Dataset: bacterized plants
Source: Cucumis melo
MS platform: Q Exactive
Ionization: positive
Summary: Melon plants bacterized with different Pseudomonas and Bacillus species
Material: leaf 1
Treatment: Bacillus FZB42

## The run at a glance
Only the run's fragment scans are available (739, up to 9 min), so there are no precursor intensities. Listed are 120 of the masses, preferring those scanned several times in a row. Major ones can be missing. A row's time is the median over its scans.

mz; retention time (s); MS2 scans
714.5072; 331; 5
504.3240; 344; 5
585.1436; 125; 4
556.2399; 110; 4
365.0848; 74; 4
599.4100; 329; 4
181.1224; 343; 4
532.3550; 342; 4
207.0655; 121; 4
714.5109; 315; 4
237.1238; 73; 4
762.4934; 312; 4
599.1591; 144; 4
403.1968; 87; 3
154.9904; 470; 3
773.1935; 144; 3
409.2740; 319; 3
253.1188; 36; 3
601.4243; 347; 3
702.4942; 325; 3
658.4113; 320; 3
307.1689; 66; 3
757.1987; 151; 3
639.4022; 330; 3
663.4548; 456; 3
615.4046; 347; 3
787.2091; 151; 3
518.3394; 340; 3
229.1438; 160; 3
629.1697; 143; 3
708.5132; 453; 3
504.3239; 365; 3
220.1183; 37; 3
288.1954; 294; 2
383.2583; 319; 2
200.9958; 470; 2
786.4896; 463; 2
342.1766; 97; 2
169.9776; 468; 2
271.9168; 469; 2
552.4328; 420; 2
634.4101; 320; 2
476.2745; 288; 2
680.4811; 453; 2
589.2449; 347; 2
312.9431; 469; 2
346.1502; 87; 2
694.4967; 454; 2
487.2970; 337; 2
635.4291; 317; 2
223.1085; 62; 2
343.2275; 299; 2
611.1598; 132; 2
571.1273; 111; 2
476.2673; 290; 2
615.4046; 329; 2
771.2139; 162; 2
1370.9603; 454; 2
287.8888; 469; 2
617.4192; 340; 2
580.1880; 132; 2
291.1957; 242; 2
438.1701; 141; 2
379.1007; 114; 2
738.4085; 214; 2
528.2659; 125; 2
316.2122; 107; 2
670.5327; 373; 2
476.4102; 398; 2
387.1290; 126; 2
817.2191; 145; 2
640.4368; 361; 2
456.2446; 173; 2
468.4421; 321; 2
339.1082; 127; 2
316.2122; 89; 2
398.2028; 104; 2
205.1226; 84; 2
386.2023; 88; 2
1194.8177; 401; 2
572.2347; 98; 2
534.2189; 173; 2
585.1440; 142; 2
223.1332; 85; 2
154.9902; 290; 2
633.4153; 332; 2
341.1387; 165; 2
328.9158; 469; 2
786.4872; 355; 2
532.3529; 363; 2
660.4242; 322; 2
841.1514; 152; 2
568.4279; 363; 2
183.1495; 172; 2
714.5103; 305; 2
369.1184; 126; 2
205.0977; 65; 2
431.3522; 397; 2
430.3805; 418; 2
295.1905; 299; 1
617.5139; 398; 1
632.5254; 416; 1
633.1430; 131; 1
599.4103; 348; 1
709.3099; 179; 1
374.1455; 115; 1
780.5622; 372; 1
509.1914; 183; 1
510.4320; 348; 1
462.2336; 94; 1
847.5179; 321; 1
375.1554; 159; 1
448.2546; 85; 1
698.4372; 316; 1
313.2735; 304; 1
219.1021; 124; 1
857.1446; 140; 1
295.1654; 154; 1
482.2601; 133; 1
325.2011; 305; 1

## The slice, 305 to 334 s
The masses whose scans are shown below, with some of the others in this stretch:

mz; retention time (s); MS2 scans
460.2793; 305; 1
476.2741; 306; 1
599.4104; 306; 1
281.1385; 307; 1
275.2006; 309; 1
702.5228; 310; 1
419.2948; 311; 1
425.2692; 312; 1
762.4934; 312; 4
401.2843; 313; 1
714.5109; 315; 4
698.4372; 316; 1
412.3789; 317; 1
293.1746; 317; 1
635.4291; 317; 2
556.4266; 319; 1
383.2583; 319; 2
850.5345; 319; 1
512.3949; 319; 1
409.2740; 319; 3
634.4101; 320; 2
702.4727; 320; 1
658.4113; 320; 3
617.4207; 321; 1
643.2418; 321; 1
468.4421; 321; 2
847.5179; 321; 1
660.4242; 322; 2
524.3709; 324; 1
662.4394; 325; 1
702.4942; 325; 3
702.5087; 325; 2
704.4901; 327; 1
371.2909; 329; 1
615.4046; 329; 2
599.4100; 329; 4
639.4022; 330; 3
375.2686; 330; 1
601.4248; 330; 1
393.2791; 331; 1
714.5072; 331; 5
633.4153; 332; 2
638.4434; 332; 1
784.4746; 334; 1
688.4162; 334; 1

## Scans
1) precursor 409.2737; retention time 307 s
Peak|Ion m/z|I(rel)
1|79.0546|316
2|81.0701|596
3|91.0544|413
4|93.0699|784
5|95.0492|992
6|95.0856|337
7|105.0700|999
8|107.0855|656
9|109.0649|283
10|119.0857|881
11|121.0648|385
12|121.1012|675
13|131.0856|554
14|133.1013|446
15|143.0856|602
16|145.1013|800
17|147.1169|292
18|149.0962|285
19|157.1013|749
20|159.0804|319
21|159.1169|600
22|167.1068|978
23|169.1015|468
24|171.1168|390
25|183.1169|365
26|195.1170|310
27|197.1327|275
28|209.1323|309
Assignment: Ion C27H37O3+, likely [M+H]+ of C27H36O3; structure open. Estimated probability 0.76.
Ranked candidates for C27H36O3 [M+H]+:
- Apo-10'-violaxanthal, CC(C=CC=O)=CC=CC=C(C)C=CC=C(C)C=CC12OC1(C)CC(O)CC2(C)C: 16%
- CC(C=CC=O)=CC=CC=C(C)C=CC=C(C)C1C=C2C(C)(C)CC(O)CC2(C)O1 (in silico): 7%
- none of these: 77%
Fragment ions:
- 209.1323 = C16H17+
- 197.1327 = C15H17+
- 195.1170 = C15H15+
- 183.1169 = C14H15+
- 171.1168 = C13H15+
- 169.1015 = C13H13+
- 167.1068 = C10H15O2+
- 159.1169 = C12H15+
- 159.0804 = C11H11O+
- 157.1013 = C12H13+
- 149.0962 = C10H13O+
- 147.1169 = C11H15+
- 145.1013 = C11H13+
- 143.0856 = C11H11+
- 133.1013 = C10H13+
- 131.0856 = C10H11+
- 121.1012 = C9H13+
- 121.0648 = C8H9O+
- 119.0857 = C9H11+
- 109.0649 = C7H9O+
- 107.0855 = C8H11+
- 105.0700 = C8H9+
- 95.0856 = C7H11+
- 95.0492 = C6H7O+
- 93.0699 = C7H9+
- 91.0544 = C7H7+
- 81.0701 = C6H9+
- 79.0546 = C6H7+

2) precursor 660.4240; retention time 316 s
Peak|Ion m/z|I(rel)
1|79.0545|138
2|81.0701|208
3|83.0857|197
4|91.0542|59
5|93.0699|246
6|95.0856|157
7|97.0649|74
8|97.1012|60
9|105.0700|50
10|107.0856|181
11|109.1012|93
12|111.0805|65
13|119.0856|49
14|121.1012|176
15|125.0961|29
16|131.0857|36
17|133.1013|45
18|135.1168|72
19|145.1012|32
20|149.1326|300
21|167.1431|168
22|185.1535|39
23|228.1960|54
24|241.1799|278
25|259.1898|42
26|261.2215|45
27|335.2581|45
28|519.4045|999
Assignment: Ion formula C34H63NO9P+; adduct and structure open. Estimated probability 0.92. Class: Glycerophospholipids.
Fragment ions:
- 519.4045 = C32H55O5+ (loss of C2H8NO4P)
- 335.2581 = C21H35O3+
- 261.2215 = C18H29O+
- 259.1898 = C14H27O4+
- 241.1799 = C14H25O3+
- 228.1960 = C13H26NO2+
- 167.1431 = C11H19O+
- 149.1326 = C11H17+
- 135.1168 = C10H15+
- 133.1013 = C10H13+
- 121.1012 = C9H13+
- 119.0856 = C9H11+
- 111.0805 = C7H11O+
- 109.1012 = C8H13+
- 107.0856 = C8H11+
- 105.0700 = C8H9+
- 97.1012 = C7H13+
- 97.0649 = C6H9O+
- 95.0856 = C7H11+
- 93.0699 = C7H9+
- 91.0542 = C7H7+
- 83.0857 = C6H11+
- 81.0701 = C6H9+
- 79.0545 = C6H7+

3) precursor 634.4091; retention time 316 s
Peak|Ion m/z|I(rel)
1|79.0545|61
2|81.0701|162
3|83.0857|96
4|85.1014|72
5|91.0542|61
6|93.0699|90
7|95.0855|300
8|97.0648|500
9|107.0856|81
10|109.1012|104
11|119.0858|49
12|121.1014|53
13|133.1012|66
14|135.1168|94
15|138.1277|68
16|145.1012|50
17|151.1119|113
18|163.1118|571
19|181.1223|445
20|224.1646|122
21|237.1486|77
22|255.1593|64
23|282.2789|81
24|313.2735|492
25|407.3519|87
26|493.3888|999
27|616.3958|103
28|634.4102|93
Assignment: Tentative composition C32H61NO9P+.
Fragment ions:
- 634.4102 = C32H61NO9P+ precursor
- 616.3958 = C32H59NO8P+ (loss of H2O)
- 493.3888 = C30H53O5+ (loss of C2H8NO4P)
- 407.3519 = C26H47O3+
- 313.2735 = C19H37O3+
- 282.2789 = C18H36NO+
- 255.1593 = C14H23O4+
- 237.1486 = C14H21O3+
- 224.1646 = C13H22NO2+
- 181.1223 = C11H17O2+
- 163.1118 = C11H15O+
- 151.1119 = C10H15O+
- 145.1012 = C11H13+
- 138.1277 = C9H16N+
- 135.1168 = C10H15+
- 133.1012 = C10H13+
- 121.1014 = C9H13+
- 119.0858 = C9H11+
- 109.1012 = C8H13+
- 107.0856 = C8H11+
- 97.0648 = C6H9O+
- 95.0855 = C7H11+
- 93.0699 = C7H9+
- 91.0542 = C7H7+
- 85.1014 = C6H13+
- 83.0857 = C6H11+
- 81.0701 = C6H9+
- 79.0545 = C6H7+

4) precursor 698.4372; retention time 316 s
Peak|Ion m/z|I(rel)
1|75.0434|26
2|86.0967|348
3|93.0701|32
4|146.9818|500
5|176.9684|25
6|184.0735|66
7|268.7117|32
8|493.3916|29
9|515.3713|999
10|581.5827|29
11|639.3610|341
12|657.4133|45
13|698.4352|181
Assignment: Tentative composition C35H66NNaO9P+.
Fragment ions:
- 698.4352 = C35H66NNaO9P+ precursor
- 657.4133 = C35H62O9P+
- 146.9818 = C2H5NaO4P+
- 86.0967 = C5H12N+

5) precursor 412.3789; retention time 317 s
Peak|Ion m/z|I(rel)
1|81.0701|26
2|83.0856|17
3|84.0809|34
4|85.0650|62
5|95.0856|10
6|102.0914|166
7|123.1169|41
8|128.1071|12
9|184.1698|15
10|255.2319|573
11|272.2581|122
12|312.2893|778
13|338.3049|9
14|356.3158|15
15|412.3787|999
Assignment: Ion C25H50NO3+, likely [M+H]+ of C25H49NO3; structure open. Estimated probability 0.90. Class: Fatty Acyls.
Ranked candidates for C25H49NO3 [M+H]+:
- CCCCCCCCCCCCCC(=O)OCCN1C(C)(C)CC(O)CC1(C)C (in silico): 18%
- none of these: 82%
Fragment ions:
- 412.3787 = C25H50NO3+ precursor
- 312.2893 = C19H38NO2+ (loss of C6H12O)
- 272.2581 = C16H34NO2+ (loss of C9H16O)
- 255.2319 = C16H31O2+ (loss of C9H19NO)
- 123.1169 = C9H15+
- 102.0914 = C5H12NO+
- 85.0650 = C5H9O+
- 84.0809 = C5H10N+

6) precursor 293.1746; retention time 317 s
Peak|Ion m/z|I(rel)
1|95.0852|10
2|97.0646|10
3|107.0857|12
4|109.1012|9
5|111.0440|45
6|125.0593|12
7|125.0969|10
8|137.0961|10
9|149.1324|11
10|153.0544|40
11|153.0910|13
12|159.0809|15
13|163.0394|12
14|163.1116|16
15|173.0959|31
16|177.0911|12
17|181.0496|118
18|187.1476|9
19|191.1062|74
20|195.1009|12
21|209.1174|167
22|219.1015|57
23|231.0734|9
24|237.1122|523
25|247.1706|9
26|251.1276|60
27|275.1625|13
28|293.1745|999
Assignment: Ion C17H25O4+, likely [M+H]+ of C17H24O4; structure open. Estimated probability 0.82.
Fragment ions:
- 293.1745 = C17H25O4+ precursor
- 251.1276 = C14H19O4+ (loss of C3H6)
- 237.1122 = C13H17O4+ (loss of C4H8)
- 219.1015 = C13H15O3+ (loss of C4H10O)
- 209.1174 = C12H17O3+ (loss of C5H8O)
- 191.1062 = C12H15O2+ (loss of C5H10O2)
- 181.0496 = C9H9O4+ (loss of C8H16)
- 173.0959 = C12H13O+ (loss of C5H12O3)
- 153.0544 = C8H9O3+ (loss of C9H16O)
- 111.0440 = C6H7O2+ (loss of C11H18O2)

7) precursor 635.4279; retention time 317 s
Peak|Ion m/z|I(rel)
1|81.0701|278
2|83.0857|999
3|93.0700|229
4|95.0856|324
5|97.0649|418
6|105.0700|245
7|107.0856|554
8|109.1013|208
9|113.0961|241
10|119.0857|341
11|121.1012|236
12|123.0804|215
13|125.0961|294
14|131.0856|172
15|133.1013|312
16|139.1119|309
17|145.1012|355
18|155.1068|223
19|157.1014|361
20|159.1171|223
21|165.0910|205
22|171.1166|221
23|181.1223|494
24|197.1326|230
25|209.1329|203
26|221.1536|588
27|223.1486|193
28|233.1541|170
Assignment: Candidate ion formulas, none certain: C35H59N2O8+, score 0.61. If C35H59N2O8+: assigned product ions: 233.1541 C15H21O2+, 223.1486 C17H19+, 221.1536 C14H21O2+, 209.1329 C16H17+, 197.1326 C15H17+, 181.1223 C11H17O2+, 171.1166 C13H15+, 165.0910 C10H13O2+, 159.1171 C12H15+, 157.1014 C12H13+, 155.1068 C9H15O2+, 145.1012 C11H13+, 139.1119 C9H15O+, 133.1013 C10H13+, 131.0856 C10H11+, 125.0961 C8H13O+, 123.0804 C8H11O+, 121.1012 C9H13+, 119.0857 C9H11+, 113.0961 C7H13O+, 109.1013 C8H13+, 107.0856 C8H11+, 105.0700 C8H9+, 97.0649 C6H9O+, 95.0856 C7H11+, 93.0700 C7H9+, 83.0857 C6H11+, 81.0701 C6H9+.

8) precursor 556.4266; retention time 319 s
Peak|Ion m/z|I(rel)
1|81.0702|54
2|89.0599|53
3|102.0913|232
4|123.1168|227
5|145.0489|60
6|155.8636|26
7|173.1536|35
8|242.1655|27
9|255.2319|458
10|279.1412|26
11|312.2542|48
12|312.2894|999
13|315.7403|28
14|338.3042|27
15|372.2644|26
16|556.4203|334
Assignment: Fragments with one fitting formula: 123.1168 C9H15+, 102.0913 C5H12NO+, 89.0599 C4H9O2+, 81.0702 C6H9+.

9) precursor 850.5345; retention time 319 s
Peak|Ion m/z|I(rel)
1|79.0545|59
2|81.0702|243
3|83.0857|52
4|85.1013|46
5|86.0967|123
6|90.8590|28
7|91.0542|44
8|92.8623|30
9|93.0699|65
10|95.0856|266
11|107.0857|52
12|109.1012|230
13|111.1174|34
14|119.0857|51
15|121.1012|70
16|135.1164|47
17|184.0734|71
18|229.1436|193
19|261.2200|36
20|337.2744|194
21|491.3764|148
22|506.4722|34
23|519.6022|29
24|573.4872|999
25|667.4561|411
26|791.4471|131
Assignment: Fragments with one fitting formula: 121.1012 C9H13+, 119.0857 C9H11+, 109.1012 C8H13+, 107.0857 C8H11+, 95.0856 C7H11+, 93.0699 C7H9+, 86.0967 C5H12N+, 83.0857 C6H11+, 81.0702 C6H9+, 79.0545 C6H7+.

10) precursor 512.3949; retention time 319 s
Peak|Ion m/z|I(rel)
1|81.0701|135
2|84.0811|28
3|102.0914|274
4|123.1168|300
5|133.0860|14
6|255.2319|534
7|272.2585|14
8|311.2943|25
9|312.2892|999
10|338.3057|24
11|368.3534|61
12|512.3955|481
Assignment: Tentative composition C29H54NO6+. Estimated probability 0.77.
Fragment ions:
- 512.3955 = C29H54NO6+ precursor
- 368.3534 = C23H46NO2+ (loss of C6H8O4)
- 312.2892 = C19H38NO2+
- 255.2319 = C16H31O2+
- 123.1168 = C9H15+
- 102.0914 = C5H12NO+
- 81.0701 = C6H9+

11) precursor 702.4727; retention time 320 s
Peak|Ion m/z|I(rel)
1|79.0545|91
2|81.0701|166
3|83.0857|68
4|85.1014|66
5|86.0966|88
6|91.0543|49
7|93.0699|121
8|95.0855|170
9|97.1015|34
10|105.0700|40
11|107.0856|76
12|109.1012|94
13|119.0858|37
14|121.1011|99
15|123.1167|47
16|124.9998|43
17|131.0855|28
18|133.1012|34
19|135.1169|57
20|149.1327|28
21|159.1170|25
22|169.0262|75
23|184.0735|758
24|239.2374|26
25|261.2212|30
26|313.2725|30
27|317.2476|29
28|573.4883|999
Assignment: Candidate ion formulas, none certain: C37H69NO9P+, score 0.28. Fragments with one fitting formula: 135.1169 C10H15+, 121.1011 C9H13+, 109.1012 C8H13+, 107.0856 C8H11+, 95.0855 C7H11+, 93.0699 C7H9+, 86.0966 C5H12N+, 85.1014 C6H13+, 83.0857 C6H11+, 81.0701 C6H9+, 79.0545 C6H7+.

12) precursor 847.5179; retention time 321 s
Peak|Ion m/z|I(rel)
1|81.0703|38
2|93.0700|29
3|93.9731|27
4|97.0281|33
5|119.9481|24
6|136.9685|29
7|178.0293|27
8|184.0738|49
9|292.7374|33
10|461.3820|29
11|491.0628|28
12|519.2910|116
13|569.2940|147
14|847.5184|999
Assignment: Fragments with one fitting formula: 97.0281 C5H5O2+, 93.0700 C7H9+, 81.0703 C6H9+.

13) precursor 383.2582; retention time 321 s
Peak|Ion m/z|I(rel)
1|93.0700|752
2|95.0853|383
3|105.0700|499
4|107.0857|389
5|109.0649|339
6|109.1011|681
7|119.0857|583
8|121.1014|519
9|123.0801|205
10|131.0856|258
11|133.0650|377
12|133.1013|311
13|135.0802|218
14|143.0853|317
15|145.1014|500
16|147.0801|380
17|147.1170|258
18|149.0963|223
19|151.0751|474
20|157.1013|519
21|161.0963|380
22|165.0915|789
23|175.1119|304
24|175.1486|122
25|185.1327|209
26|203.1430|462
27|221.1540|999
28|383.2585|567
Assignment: Ion formula C25H35O3+; adduct and structure open. Estimated probability 1.00.
Fragment ions:
- 383.2585 = C25H35O3+ precursor
- 221.1540 = C14H21O2+ (loss of C11H14O)
- 203.1430 = C14H19O+ (loss of C11H16O2)
- 185.1327 = C14H17+ (loss of C11H18O3)
- 175.1486 = C13H19+
- 175.1119 = C12H15O+
- 165.0915 = C10H13O2+
- 161.0963 = C11H13O+
- 157.1013 = C12H13+
- 151.0751 = C9H11O2+
- 149.0963 = C10H13O+
- 147.1170 = C11H15+
- 147.0801 = C10H11O+
- 145.1014 = C11H13+
- 143.0853 = C11H11+
- 135.0802 = C9H11O+
- 133.1013 = C10H13+
- 133.0650 = C9H9O+
- 131.0856 = C10H11+
- 123.0801 = C8H11O+
- 121.1014 = C9H13+
- 119.0857 = C9H11+
- 109.1011 = C8H13+
- 109.0649 = C7H9O+
- 107.0857 = C8H11+
- 105.0700 = C8H9+
- 95.0853 = C7H11+
- 93.0700 = C7H9+

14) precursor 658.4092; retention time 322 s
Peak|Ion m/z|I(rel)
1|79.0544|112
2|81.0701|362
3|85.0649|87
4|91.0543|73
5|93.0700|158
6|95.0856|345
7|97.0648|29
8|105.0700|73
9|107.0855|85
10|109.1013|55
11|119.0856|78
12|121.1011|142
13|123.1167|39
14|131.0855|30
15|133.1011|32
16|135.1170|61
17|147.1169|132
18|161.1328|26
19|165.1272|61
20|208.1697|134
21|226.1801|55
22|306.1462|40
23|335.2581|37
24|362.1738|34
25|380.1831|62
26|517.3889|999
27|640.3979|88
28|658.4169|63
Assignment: Tentative composition C34H61NO9P+.
Fragment ions:
- 640.3979 = C34H59NO8P+ (loss of H2O)
- 517.3889 = C32H53O5+ (loss of C2H8NO4P)
- 380.1831 = C16H31NO7P+
- 226.1801 = C13H24NO2+
- 208.1697 = C13H22NO+
- 165.1272 = C11H17O+
- 147.1169 = C11H15+
- 135.1170 = C10H15+
- 121.1011 = C9H13+
- 119.0856 = C9H11+
- 109.1013 = C8H13+
- 107.0855 = C8H11+
- 105.0700 = C8H9+
- 95.0856 = C7H11+
- 93.0700 = C7H9+
- 91.0543 = C7H7+
- 85.0649 = C5H9O+
- 81.0701 = C6H9+
- 79.0544 = C6H7+

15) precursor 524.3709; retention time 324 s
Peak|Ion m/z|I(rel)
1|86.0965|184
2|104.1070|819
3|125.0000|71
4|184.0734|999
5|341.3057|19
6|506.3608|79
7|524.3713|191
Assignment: Level 3: LPC 18:0 | C26H54NO7P | [M+H]+. Branching and the place of the chain on the backbone are not determined.
Fragment ions:
- 524.3713 = C26H55NO7P+ precursor
- 506.3608 = C26H53NO6P+ (loss of H2O)
- 184.0734 = C5H15NO4P+
- 125.0000 = C2H6O4P+
- 104.1070 = C5H14NO+
- 86.0965 = C5H12N+

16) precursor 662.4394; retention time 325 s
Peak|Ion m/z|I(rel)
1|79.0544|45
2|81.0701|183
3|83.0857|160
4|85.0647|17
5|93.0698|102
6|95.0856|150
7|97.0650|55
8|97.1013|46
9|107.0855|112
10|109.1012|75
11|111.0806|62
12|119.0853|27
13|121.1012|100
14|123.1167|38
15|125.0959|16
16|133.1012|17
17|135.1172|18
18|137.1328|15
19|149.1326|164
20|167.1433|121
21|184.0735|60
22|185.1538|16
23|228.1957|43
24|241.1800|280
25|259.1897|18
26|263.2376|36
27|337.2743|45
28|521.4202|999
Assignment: Ion formula C34H65NO9P+; adduct and structure open. Estimated probability 0.97. Class: Glycerophospholipids.
Fragment ions:
- 521.4202 = C32H57O5+ (loss of C2H8NO4P)
- 337.2743 = C21H37O3+
- 241.1800 = C14H25O3+
- 228.1957 = C13H26NO2+
- 184.0735 = C5H15NO4P+
- 167.1433 = C11H19O+
- 149.1326 = C11H17+
- 121.1012 = C9H13+
- 111.0806 = C7H11O+
- 109.1012 = C8H13+
- 107.0855 = C8H11+
- 97.1013 = C7H13+
- 97.0650 = C6H9O+
- 95.0856 = C7H11+
- 93.0698 = C7H9+
- 83.0857 = C6H11+
- 81.0701 = C6H9+
- 79.0544 = C6H7+

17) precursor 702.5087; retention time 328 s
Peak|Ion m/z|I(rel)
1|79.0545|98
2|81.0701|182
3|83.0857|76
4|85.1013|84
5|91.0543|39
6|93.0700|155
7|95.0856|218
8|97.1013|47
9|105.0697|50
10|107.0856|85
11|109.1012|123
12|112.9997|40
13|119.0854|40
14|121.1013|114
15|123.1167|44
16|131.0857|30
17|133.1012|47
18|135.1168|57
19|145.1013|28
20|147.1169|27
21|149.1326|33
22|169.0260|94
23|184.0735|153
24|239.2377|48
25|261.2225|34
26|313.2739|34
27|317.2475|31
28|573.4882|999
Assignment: Ion formula C38H73NO8P+; adduct and structure open. Estimated probability 0.99. Class: Glycerophospholipids.
Fragment ions:
- 573.4882 = C37H65O4+
- 239.2377 = C16H31O+
- 184.0735 = C5H15NO4P+
- 169.0260 = C4H10O5P+
- 135.1168 = C10H15+
- 133.1012 = C10H13+
- 123.1167 = C9H15+
- 121.1013 = C9H13+
- 109.1012 = C8H13+
- 107.0856 = C8H11+
- 105.0697 = C8H9+
- 97.1013 = C7H13+
- 95.0856 = C7H11+
- 93.0700 = C7H9+
- 85.1013 = C6H13+
- 83.0857 = C6H11+
- 81.0701 = C6H9+
- 79.0545 = C6H7+

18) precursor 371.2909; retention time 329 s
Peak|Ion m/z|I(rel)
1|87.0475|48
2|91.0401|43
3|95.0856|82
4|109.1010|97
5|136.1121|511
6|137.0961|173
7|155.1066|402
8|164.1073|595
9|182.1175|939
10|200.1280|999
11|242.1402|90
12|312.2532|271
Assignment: Ion formula C20H39N2O4+; adduct and structure open. Estimated probability 1.00.
Fragment ions:
- 312.2532 = C18H34NO3+ (loss of C2H5NO)
- 200.1280 = C10H18NO3+ (loss of C10H21NO)
- 182.1175 = C10H16NO2+ (loss of C10H23NO2)
- 164.1073 = C10H14NO+
- 155.1066 = C9H15O2+
- 137.0961 = C9H13O+
- 136.1121 = C9H14N+
- 109.1010 = C8H13+
- 95.0856 = C7H11+

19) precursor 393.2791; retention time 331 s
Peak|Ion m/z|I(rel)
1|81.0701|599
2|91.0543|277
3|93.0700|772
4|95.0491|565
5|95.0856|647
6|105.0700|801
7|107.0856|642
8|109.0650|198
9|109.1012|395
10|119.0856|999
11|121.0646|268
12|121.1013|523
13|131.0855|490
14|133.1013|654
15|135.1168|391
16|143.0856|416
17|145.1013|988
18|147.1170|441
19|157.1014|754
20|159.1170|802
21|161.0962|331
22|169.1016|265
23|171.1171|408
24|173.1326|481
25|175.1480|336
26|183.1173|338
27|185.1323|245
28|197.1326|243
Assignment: Ion C27H37O2+, likely [M+H]+ of C27H36O2; structure open. Estimated probability 0.75.
Ranked candidates for C27H36O2 [M+H]+:
- 3-hydroxy-10'-apo-alpha-carotenal, CC(C=CC=O)=CC=CC=C(C)C=CC=C(C)C=CC1C(C)=CC(O)CC1(C)C: 37%
- none of these: 63%
Fragment ions:
- 197.1326 = C15H17+ (loss of C12H20O2)
- 185.1323 = C14H17+
- 183.1173 = C14H15+
- 175.1480 = C13H19+
- 173.1326 = C13H17+
- 171.1171 = C13H15+
- 169.1016 = C13H13+
- 161.0962 = C11H13O+
- 159.1170 = C12H15+
- 157.1014 = C12H13+
- 147.1170 = C11H15+
- 145.1013 = C11H13+
- 143.0856 = C11H11+
- 135.1168 = C10H15+
- 133.1013 = C10H13+
- 131.0855 = C10H11+
- 121.1013 = C9H13+
- 121.0646 = C8H9O+
- 119.0856 = C9H11+
- 109.1012 = C8H13+
- 109.0650 = C7H9O+
- 107.0856 = C8H11+
- 105.0700 = C8H9+
- 95.0856 = C7H11+
- 95.0491 = C6H7O+
- 93.0700 = C7H9+
- 91.0543 = C7H7+
- 81.0701 = C6H9+

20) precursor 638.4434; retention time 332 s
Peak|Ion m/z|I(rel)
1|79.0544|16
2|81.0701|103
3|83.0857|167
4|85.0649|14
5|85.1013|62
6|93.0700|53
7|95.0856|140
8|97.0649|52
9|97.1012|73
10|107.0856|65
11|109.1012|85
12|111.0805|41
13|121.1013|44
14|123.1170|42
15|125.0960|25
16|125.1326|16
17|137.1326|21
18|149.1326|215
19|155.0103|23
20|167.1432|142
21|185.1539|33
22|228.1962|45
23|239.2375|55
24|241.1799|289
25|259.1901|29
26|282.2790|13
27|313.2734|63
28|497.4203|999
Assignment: Ion formula C32H65NO9P+; adduct and structure open. Estimated probability 1.00.
Fragment ions:
- 497.4203 = C30H57O5+ (loss of C2H8NO4P)
- 313.2734 = C19H37O3+
- 241.1799 = C14H25O3+
- 239.2375 = C16H31O+
- 228.1962 = C13H26NO2+
- 167.1432 = C11H19O+
- 149.1326 = C11H17+
- 123.1170 = C9H15+
- 121.1013 = C9H13+
- 111.0805 = C7H11O+
- 109.1012 = C8H13+
- 107.0856 = C8H11+
- 97.1012 = C7H13+
- 97.0649 = C6H9O+
- 95.0856 = C7H11+
- 93.0700 = C7H9+
- 85.1013 = C6H13+
- 83.0857 = C6H11+
- 81.0701 = C6H9+

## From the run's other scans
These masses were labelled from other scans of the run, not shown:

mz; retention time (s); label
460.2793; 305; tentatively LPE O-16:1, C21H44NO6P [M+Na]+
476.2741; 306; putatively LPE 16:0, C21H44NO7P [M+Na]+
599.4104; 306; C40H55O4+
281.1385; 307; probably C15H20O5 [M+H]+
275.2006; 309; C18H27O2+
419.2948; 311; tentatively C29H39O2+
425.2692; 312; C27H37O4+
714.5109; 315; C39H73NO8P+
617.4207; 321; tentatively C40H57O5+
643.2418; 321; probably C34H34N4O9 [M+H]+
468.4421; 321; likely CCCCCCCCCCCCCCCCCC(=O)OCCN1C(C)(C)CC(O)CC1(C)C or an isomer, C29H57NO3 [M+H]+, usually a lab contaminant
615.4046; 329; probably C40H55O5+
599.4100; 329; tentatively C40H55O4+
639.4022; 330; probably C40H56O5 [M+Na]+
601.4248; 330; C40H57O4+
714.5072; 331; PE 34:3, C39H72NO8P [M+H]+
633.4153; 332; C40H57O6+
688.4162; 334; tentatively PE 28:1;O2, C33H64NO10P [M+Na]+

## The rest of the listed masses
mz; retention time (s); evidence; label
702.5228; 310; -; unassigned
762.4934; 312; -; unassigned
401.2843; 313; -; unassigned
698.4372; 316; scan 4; tentatively C35H66NNaO9P+
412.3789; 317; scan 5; probably C25H49NO3 [M+H]+
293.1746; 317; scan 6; probably C17H24O4 [M+H]+
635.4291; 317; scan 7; unassigned
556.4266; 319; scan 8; unassigned
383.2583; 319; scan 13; C25H35O3+
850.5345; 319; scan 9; unassigned
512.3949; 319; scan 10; tentatively C29H54NO6+
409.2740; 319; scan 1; probably C27H36O3 [M+H]+
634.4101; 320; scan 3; tentatively C32H61NO9P+
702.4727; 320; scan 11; unassigned
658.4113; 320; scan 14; tentatively C34H61NO9P+
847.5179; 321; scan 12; unassigned
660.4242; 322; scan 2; C34H63NO9P+
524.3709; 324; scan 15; LPC 18:0, C26H54NO7P [M+H]+
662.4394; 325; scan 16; C34H65NO9P+
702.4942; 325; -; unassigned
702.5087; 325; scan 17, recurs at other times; C38H73NO8P+ (perhaps background, or a peak's tail)
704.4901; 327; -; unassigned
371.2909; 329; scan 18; C20H39N2O4+
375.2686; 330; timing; probably [M+H-H2O]+ of the molecule that gives 393.2791 (C27H36O2)
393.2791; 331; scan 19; probably C27H36O2 [M+H]+
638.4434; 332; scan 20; C32H65NO9P+
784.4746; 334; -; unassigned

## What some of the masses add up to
- At 331 s, 2 masses probably come from one molecule, C27H36O2: 393.2791 [M+H]+ and 375.2686 [M+H-H2O]+.